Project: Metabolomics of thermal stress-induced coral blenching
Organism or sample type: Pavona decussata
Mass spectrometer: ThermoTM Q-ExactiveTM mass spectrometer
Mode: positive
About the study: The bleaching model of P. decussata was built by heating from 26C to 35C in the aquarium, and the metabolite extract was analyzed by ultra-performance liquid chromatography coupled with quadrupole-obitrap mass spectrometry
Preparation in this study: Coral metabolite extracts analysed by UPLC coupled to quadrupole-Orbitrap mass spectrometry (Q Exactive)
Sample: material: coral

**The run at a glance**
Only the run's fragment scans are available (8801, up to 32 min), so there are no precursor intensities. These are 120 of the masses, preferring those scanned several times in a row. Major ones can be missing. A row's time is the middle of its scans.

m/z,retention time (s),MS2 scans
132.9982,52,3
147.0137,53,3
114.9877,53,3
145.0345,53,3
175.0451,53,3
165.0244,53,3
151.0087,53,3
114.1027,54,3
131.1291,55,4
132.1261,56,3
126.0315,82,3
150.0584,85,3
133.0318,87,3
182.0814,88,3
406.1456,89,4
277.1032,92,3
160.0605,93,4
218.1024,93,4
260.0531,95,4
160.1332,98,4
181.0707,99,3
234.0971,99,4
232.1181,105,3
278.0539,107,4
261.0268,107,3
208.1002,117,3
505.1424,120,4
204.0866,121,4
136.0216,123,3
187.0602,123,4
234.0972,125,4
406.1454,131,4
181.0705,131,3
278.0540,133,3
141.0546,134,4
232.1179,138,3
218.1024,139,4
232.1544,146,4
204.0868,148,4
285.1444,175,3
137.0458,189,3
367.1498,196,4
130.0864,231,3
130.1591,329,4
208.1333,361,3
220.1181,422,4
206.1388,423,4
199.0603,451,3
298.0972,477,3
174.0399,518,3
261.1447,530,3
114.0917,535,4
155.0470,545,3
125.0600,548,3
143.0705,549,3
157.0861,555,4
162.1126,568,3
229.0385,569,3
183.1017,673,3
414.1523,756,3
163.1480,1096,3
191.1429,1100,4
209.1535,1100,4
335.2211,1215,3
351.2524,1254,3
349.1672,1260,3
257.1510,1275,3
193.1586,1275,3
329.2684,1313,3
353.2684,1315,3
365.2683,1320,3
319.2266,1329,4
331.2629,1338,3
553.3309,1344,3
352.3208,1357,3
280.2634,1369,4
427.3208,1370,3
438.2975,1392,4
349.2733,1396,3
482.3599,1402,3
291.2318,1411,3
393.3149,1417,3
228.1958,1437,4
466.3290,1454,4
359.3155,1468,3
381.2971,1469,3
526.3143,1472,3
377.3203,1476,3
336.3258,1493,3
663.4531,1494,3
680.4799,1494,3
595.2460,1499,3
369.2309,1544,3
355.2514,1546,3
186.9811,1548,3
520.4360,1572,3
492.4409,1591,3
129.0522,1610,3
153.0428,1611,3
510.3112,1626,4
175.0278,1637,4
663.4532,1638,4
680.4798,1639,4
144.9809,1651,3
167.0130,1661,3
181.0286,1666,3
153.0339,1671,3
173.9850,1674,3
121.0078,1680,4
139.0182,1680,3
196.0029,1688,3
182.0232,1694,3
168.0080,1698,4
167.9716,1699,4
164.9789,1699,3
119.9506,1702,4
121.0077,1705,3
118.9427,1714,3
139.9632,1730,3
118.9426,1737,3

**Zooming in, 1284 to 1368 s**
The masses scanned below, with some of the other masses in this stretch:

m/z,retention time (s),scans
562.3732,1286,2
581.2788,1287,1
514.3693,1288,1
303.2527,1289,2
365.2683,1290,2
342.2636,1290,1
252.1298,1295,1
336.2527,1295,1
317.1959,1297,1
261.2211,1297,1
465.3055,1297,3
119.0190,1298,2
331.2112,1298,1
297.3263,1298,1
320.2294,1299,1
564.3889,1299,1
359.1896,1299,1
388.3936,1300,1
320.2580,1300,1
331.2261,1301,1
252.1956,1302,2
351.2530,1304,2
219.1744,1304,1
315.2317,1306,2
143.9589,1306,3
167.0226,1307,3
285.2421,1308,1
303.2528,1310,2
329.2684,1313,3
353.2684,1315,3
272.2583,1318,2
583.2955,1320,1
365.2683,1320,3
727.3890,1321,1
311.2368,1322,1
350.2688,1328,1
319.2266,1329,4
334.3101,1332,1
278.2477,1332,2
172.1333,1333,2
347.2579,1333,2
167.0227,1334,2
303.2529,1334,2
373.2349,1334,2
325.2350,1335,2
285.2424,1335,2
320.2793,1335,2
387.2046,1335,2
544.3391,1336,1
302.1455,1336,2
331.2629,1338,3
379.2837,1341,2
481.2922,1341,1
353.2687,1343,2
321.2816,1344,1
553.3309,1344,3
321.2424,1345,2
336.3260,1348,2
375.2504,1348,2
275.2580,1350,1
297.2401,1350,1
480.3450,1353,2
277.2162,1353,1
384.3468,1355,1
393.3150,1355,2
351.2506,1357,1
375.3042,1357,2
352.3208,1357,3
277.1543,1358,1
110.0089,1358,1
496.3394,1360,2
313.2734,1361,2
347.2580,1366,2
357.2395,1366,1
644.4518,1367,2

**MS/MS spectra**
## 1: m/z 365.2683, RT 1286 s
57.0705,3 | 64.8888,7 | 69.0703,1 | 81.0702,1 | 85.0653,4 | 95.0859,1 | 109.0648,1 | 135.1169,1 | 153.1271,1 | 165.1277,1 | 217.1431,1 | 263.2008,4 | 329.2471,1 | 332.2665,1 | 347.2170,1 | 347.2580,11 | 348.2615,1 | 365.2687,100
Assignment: Ion C22H37O4+, likely [M+H]+ of C22H36O4; structure open. (p = 0.87).
Annotated peaks:
57.0705 C4H9+
69.0703 C5H9+
81.0702 C6H9+
85.0653 C5H9O+
95.0859 C7H11+
109.0648 C7H9O+
135.1169 C10H15+
153.1271 C10H17O+
165.1277 C11H17O+
217.1431 C11H21O4+
263.2008 C17H27O2+
329.2471 C22H33O2+ (2 H2O lost)
347.2580 C22H35O3+ (H2O lost)
365.2687 precursor

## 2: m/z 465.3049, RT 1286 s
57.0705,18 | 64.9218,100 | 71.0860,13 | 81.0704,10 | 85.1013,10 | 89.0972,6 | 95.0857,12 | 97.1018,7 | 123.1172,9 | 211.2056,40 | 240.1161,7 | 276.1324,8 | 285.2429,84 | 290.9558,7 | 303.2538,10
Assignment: Best ion formula, uncertain: C23H45O9+. (p = 0.71).
Annotated peaks:
57.0705 C4H9+
71.0860 C5H11+
81.0704 C6H9+
85.1013 C6H13+
89.0972 C5H13O+
95.0857 C7H11+
97.1018 C7H13+
123.1172 C9H15+
211.2056 C14H27O+
285.2429 C17H33O3+
303.2538 C17H35O4+

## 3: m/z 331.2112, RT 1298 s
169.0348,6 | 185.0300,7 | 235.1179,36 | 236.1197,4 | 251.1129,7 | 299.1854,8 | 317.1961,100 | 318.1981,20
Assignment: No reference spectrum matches. Candidate ion formulas, none certain: C17H31O6+ 0.27.

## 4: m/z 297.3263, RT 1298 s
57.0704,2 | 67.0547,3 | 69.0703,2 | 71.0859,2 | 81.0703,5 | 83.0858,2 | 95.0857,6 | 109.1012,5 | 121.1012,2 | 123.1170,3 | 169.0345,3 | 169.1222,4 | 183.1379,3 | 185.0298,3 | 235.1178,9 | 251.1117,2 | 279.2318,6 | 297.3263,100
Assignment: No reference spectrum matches. No confident formula. Low-mass fragments fit 95.0857 C7H11+, 83.0858 C6H11+, 81.0703 C6H9+, 71.0859 C5H11+, 69.0703 C5H9+, 67.0547 C5H7+, 57.0704 C4H9+.

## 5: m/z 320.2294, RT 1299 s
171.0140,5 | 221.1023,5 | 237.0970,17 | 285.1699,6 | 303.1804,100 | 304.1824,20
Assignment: Best ion formula, uncertain: C20H31O3+. The selected precursor is its M+1 isotope peak.

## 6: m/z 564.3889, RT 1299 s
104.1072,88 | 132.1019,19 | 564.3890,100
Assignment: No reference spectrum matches. Candidate ion formulas, none certain: C32H54NO7+ 0.84. Assuming C32H54NO7+: peaks explained: 132.1019 C6H14NO2+, 104.1072 C5H14NO+.

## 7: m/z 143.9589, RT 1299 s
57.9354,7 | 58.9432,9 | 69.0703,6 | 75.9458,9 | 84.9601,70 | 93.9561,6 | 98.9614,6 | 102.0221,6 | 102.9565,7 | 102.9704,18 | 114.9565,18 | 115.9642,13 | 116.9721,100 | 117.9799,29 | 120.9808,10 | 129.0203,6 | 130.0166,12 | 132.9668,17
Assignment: Likely inorganic or metal-containing ion. (p = 0.80)

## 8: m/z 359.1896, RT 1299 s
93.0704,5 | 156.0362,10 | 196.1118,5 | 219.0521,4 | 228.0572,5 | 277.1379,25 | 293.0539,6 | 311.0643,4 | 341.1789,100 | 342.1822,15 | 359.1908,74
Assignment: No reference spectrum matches. Candidate ion formulas, none certain: C19H27N4OS+ 0.14. Mass differences fit H2O to 341.1789. Low-mass fragments fit 93.0704 C7H9+.

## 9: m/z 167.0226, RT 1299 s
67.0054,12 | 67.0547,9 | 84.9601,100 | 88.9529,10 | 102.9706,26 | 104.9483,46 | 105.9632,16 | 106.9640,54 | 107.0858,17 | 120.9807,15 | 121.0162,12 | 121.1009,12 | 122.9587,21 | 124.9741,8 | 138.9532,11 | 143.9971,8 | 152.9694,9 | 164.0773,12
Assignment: Likely inorganic or metal-containing ion. (p = 0.80)

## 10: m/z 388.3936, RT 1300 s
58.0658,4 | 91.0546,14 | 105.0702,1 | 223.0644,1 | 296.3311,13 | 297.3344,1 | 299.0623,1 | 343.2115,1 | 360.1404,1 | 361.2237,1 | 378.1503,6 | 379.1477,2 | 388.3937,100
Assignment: [M]+ of C27H50N; probably N-Benzyldimethylstearyl ammonium, CCCCCCCCCCCCCCCCCC[N+](C)(C)Cc1ccccc1 or a near isomer. (p = 0.85).
Annotated peaks:
58.0658 C3H8N+
91.0546 C7H7+
105.0702 C8H9+
296.3311 C20H42N+ (C7H8 lost)
388.3937 precursor

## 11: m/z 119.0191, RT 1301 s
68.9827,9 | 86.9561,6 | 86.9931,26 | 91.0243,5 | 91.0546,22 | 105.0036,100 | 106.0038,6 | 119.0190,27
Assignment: Probably not a sample metabolite as such: magnesium adduct ion, MgC2H7O4+. (p = 0.97)

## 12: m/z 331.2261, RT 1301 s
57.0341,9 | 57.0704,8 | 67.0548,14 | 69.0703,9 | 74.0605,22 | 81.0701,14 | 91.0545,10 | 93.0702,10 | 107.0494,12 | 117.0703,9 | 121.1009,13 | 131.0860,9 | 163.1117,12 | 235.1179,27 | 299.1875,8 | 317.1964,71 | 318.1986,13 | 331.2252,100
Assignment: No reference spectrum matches. No confident formula. Low-mass fragments fit 163.1117 C11H15O+, 131.0860 C10H11+, 121.1009 C9H13+, 117.0703 C9H9+, 107.0494 C7H7O+, 93.0702 C7H9+, 91.0545 C7H7+, 81.0701 C6H9+, 74.0605 C3H8NO+, 69.0703 C5H9+, 67.0548 C5H7+, 57.0704 C4H9+, 57.0341 C3H5O+.

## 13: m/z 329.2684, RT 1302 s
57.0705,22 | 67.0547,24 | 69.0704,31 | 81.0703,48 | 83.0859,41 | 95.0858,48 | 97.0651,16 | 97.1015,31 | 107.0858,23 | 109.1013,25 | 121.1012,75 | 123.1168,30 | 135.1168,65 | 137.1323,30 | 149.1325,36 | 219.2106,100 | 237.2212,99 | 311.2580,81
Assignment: Probably MG 16:1, C19H36O4, as [M+H]+. (p = 0.75).
Annotated peaks:
57.0705 C4H9+
67.0547 C5H7+
69.0704 C5H9+
81.0703 C6H9+
83.0859 C6H11+
95.0858 C7H11+
97.0651 C6H9O+
97.1015 C7H13+
107.0858 C8H11+
109.1013 C8H13+
121.1012 C9H13+
123.1168 C9H15+
135.1168 C10H15+
137.1323 C10H17+
149.1325 C11H17+
219.2106 C16H27+
237.2212 C16H29O+ (C3H8O3 lost)
311.2580 C19H35O3+ (H2O lost)

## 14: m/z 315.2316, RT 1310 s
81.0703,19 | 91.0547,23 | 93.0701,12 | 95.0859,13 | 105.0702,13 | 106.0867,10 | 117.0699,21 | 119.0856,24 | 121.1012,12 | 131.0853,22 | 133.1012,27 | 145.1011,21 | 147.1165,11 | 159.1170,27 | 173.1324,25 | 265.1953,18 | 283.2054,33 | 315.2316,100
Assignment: Tentatively the lipid FA 20:5;O methyl ester (C21H32O3, [M+H-H2O]+). (p = 0.76).
Annotated peaks:
81.0703 C6H9+
91.0547 C7H7+
93.0701 C7H9+
95.0859 C7H11+
105.0702 C8H9+
117.0699 C9H9+
119.0856 C9H11+
121.1012 C9H13+
131.0853 C10H11+
133.1012 C10H13+
145.1011 C11H13+
147.1165 C11H15+
159.1170 C12H15+
173.1324 C13H17+
265.1953 C20H25+
283.2054 C20H27O+ (CH4O lost)
315.2316 precursor

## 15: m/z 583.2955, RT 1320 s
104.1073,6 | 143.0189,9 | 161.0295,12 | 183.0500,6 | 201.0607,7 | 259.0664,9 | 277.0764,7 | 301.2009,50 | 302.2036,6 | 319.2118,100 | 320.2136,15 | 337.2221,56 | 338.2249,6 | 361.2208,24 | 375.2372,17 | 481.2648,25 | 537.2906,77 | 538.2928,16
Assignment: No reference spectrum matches. No confident formula. Mass differences fit CH2O2 to 537.2906. Low-mass fragments fit 104.1073 C5H14NO+.

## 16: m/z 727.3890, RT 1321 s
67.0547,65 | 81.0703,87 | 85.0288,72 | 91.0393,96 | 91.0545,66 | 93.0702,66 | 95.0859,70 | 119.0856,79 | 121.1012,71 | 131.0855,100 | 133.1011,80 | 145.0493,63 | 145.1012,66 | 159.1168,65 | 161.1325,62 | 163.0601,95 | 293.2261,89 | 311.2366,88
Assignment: Best ion formula, uncertain: C37H59O14+. Another ion of the same compound would help confirm this. (p = 0.89).
Annotated peaks:
67.0547 C5H7+
81.0703 C6H9+
85.0288 C4H5O2+
91.0393 C3H7O3+
91.0545 C7H7+
93.0702 C7H9+
95.0859 C7H11+
119.0856 C9H11+
121.1012 C9H13+
131.0855 C10H11+
133.1011 C10H13+
145.0493 C6H9O4+
145.1012 C11H13+
159.1168 C12H15+
161.1325 C12H17+
163.0601 C6H11O5+
293.2261 C22H29+
311.2366 C22H31O+

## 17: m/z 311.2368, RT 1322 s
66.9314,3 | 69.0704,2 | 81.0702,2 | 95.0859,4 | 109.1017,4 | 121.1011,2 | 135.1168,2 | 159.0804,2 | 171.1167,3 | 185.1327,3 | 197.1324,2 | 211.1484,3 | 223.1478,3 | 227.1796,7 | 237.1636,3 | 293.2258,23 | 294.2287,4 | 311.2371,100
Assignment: Ion formula C22H31O+; adduct and structure open. (p = 0.99).
Annotated peaks:
69.0704 C5H9+
81.0702 C6H9+
95.0859 C7H11+
109.1017 C8H13+
121.1011 C9H13+
135.1168 C10H15+
159.0804 C11H11O+
171.1167 C13H15+
185.1327 C14H17+
197.1324 C15H17+
211.1484 C16H19+
223.1478 C17H19+ (C5H12O lost)
227.1796 C17H23+ (C5H8O lost)
237.1636 C18H21+ (C4H10O lost)
311.2371 precursor

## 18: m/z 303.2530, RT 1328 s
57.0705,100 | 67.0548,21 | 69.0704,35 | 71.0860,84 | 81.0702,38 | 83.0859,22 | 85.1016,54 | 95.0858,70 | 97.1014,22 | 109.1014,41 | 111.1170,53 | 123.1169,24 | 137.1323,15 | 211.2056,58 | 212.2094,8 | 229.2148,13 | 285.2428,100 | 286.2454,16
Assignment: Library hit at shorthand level: MG 14:0 | C17H34O4 | [M+H]+. The spectrum gives chain length, not branching or attachment site.
Annotated peaks:
57.0705 C4H9+
67.0548 C5H7+
69.0704 C5H9+
71.0860 C5H11+
81.0702 C6H9+
83.0859 C6H11+
85.1016 C6H13+
95.0858 C7H11+
97.1014 C7H13+
109.1014 C8H13+
111.1170 C8H15+
123.1169 C9H15+
137.1323 C10H17+
211.2056 C14H27O+ (C3H8O3 lost)
285.2428 C17H33O3+ (H2O lost)

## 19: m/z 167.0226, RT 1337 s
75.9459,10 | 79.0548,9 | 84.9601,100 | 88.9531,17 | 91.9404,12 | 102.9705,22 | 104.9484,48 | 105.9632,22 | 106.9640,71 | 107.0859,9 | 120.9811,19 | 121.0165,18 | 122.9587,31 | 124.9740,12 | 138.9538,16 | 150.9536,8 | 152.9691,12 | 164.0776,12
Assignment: Likely inorganic or metal-containing ion. (p = 0.80)

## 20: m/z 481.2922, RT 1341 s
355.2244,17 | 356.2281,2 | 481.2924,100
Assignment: Best ion formula, uncertain: C28H42NaO5+. (p = 0.81).
Annotated peaks:
355.2244 C21H32NaO3+
481.2924 precursor
Ranked candidates for C28H42O5 [M+Na]+:
Chaxine B, CC(C)C(C)C=CC(C)C1CCC2C(=CC(=O)OC3(C)CCC(O)CC3=O)C(=O)CCC21C (14%)
not listed (86%)

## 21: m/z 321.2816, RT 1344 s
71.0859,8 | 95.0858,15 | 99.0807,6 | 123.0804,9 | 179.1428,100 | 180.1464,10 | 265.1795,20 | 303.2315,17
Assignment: Best ion formula, uncertain: C17H38NO4+. The selected precursor is its M+1 isotope peak.

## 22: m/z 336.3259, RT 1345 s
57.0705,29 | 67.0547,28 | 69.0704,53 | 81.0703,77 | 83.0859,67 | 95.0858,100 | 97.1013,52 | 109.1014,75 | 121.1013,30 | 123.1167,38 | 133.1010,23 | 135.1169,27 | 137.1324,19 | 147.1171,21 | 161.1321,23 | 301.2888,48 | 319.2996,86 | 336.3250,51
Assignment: Ion C22H42NO+, likely [M+H]+ of C22H41NO; structure open. (p = 0.93).
Annotated peaks:
57.0705 C4H9+
67.0547 C5H7+
69.0704 C5H9+
81.0703 C6H9+
83.0859 C6H11+
95.0858 C7H11+
97.1013 C7H13+
109.1014 C8H13+
121.1013 C9H13+
123.1167 C9H15+
133.1010 C10H13+
135.1169 C10H15+
137.1324 C10H17+
147.1171 C11H15+
161.1321 C12H17+
301.2888 C22H37+ (H2O + NH3 lost)
319.2996 C22H39O+ (NH3 lost)
336.3250 precursor

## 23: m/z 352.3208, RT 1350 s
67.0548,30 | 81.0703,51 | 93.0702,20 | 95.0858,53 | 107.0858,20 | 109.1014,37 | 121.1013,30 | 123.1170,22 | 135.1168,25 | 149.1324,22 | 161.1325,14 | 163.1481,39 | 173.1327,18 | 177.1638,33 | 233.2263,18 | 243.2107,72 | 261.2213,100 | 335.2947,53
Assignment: Best ion formula, uncertain: C22H42NO2+. (p = 0.74).
Annotated peaks:
67.0548 C5H7+
81.0703 C6H9+
93.0702 C7H9+
95.0858 C7H11+
107.0858 C8H11+
109.1014 C8H13+
121.1013 C9H13+
123.1170 C9H15+
135.1168 C10H15+
149.1324 C11H17+
161.1325 C12H17+
163.1481 C12H19+
173.1327 C13H17+
177.1638 C13H21+
233.2263 C17H29+
335.2947 C22H39O2+ (NH3 lost)

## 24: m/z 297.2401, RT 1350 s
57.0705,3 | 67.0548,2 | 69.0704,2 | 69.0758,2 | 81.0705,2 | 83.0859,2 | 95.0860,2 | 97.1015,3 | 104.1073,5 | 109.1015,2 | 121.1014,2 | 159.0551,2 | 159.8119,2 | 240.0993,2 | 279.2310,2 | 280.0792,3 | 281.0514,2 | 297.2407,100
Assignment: Ion formula C16H34NaO3+; adduct and structure open. Another ion of the same compound would help confirm this. (p = 0.98).
Annotated peaks:
57.0705 C4H9+
67.0548 C5H7+
69.0704 C5H9+
81.0705 C6H9+
83.0859 C6H11+
95.0860 C7H11+
97.1015 C7H13+
109.1015 C8H13+
121.1014 C9H13+
279.2310 C16H32NaO2+ (H2O lost)
297.2407 precursor

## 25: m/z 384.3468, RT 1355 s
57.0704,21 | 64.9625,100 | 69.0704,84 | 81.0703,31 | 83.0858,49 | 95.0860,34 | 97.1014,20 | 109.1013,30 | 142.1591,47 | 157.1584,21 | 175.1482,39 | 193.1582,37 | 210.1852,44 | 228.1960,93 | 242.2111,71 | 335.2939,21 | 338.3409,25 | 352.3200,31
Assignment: Ion C23H46NO3+, likely [M+H]+ of C23H45NO3; structure open. (p = 0.76).
Annotated peaks:
57.0704 C4H9+
69.0704 C5H9+
81.0703 C6H9+
83.0858 C6H11+
95.0860 C7H11+
97.1014 C7H13+
109.1013 C8H13+
142.1591 C9H20N+
157.1584 C10H21O+
175.1482 C13H19+
193.1582 C13H21O+
210.1852 C13H24NO+
228.1960 C13H26NO2+
242.2111 C14H28NO2+
335.2939 C22H39O2+

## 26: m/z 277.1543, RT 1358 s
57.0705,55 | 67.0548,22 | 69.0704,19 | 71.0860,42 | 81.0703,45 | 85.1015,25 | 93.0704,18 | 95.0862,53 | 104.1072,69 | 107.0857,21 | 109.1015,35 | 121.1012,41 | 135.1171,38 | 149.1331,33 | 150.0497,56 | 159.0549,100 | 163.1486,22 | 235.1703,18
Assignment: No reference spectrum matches. No confident formula. Low-mass fragments fit 163.1486 C12H19+, 149.1331 C11H17+, 135.1171 C10H15+, 121.1012 C9H13+, 109.1015 C8H13+, 107.0857 C8H11+, 104.1072 C5H14NO+, 95.0862 C7H11+, 93.0704 C7H9+, 85.1015 C6H13+, 81.0703 C6H9+, 71.0860 C5H11+, 69.0704 C5H9+, 67.0548 C5H7+, 57.0705 C4H9+. Commonly read as 104.1072 (choline), though other structures fit.

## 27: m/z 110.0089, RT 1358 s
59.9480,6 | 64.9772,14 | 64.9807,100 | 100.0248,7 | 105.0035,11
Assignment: Likely inorganic or metal-containing ion. (p = 0.65)

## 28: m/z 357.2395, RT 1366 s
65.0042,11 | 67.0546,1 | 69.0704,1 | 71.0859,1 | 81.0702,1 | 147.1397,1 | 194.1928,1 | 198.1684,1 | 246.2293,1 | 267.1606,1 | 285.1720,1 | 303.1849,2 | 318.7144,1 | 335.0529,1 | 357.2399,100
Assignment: Ion formula C21H34NaO3+; adduct and structure open. Another ion of the same compound would help confirm this.

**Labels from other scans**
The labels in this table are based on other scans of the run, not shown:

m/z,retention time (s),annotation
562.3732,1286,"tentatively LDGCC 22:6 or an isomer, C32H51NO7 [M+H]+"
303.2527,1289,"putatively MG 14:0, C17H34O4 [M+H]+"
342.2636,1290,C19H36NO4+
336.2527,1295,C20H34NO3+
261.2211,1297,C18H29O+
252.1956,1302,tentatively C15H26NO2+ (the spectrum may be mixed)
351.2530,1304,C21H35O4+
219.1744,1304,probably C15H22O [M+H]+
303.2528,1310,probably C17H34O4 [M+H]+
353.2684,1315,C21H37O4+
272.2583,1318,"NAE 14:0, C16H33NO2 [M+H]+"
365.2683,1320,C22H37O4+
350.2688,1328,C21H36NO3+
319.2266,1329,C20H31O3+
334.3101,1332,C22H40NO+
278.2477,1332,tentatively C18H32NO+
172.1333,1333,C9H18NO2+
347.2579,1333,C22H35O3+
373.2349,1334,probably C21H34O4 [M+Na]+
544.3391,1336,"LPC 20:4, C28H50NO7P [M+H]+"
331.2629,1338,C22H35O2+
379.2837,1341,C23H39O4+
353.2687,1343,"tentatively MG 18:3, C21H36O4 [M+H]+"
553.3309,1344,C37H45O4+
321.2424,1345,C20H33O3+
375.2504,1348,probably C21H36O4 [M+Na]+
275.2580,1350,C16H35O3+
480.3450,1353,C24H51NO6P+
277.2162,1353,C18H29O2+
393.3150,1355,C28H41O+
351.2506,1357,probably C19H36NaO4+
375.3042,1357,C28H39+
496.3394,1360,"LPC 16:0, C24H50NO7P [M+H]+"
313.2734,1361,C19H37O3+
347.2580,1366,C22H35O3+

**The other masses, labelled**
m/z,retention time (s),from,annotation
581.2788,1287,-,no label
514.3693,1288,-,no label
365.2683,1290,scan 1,probably C22H36O4 [M+H]+
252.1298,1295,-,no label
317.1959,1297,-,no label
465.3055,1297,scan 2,tentatively C23H45O9+
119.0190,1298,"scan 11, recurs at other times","probably a magnesium adduct ion (perhaps background, or a peak's tail)"
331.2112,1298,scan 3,no label
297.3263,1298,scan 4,no label
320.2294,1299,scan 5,perhaps an isotope peak of C20H31O3+
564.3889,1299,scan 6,no label
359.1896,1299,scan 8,no label
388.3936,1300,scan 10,"likely N-Benzyldimethylstearyl ammonium or an isomer, C27H50N [M]+, usually a lab contaminant"
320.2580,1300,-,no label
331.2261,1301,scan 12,no label
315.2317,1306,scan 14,"tentatively FA 20:5;O methyl ester, C21H32O3 [M+H-H2O]+"
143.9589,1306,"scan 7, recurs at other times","probably an inorganic or metal-containing ion (perhaps background, or a peak's tail)"
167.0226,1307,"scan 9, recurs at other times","probably an inorganic or metal-containing ion (perhaps background, or a peak's tail)"
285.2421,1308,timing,probably [M+H-H2O]+ of the molecule that gives 303.2528 (C17H34O4)
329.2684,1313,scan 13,"likely MG 16:1, C19H36O4 [M+H]+"
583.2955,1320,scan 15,no label
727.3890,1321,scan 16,tentatively C37H59O14+
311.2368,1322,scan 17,C22H31O+
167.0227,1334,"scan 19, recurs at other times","probably an inorganic or metal-containing ion (perhaps background, or a peak's tail)"
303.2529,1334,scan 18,"putatively MG 14:0, C17H34O4 [M+H]+"
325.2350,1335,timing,probably [M+Na]+ of the molecule that gives 303.2529 (putatively MG 14:0)
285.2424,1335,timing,probably [M+H-H2O]+ of the molecule that gives 303.2529 (putatively MG 14:0)
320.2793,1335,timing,probably [M+NH4]+ of the molecule that gives 303.2529 (putatively MG 14:0)
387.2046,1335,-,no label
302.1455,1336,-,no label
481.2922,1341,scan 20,tentatively C28H42NaO5+
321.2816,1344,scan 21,perhaps an isotope peak of C17H38NO4+
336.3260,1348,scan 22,probably C22H41NO [M+H]+
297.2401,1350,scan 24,probably C16H34NaO3+
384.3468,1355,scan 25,probably C23H45NO3 [M+H]+
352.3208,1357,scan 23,tentatively C22H42NO2+
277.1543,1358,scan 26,no label
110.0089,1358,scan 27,probably an inorganic or metal-containing ion
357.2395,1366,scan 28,probably C21H34NaO3+
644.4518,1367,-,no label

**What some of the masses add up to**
- At 1310 s, 2 masses probably come from one molecule, C17H34O4: 303.2528 [M+H]+ and 285.2421 [M+H-H2O]+.
- At 1334 s, 4 masses probably come from one molecule, putatively MG 14:0 (C17H34O4): 303.2529 [M+H]+, 325.2350 [M+Na]+, 320.2793 [M+NH4]+ and 285.2424 [M+H-H2O]+.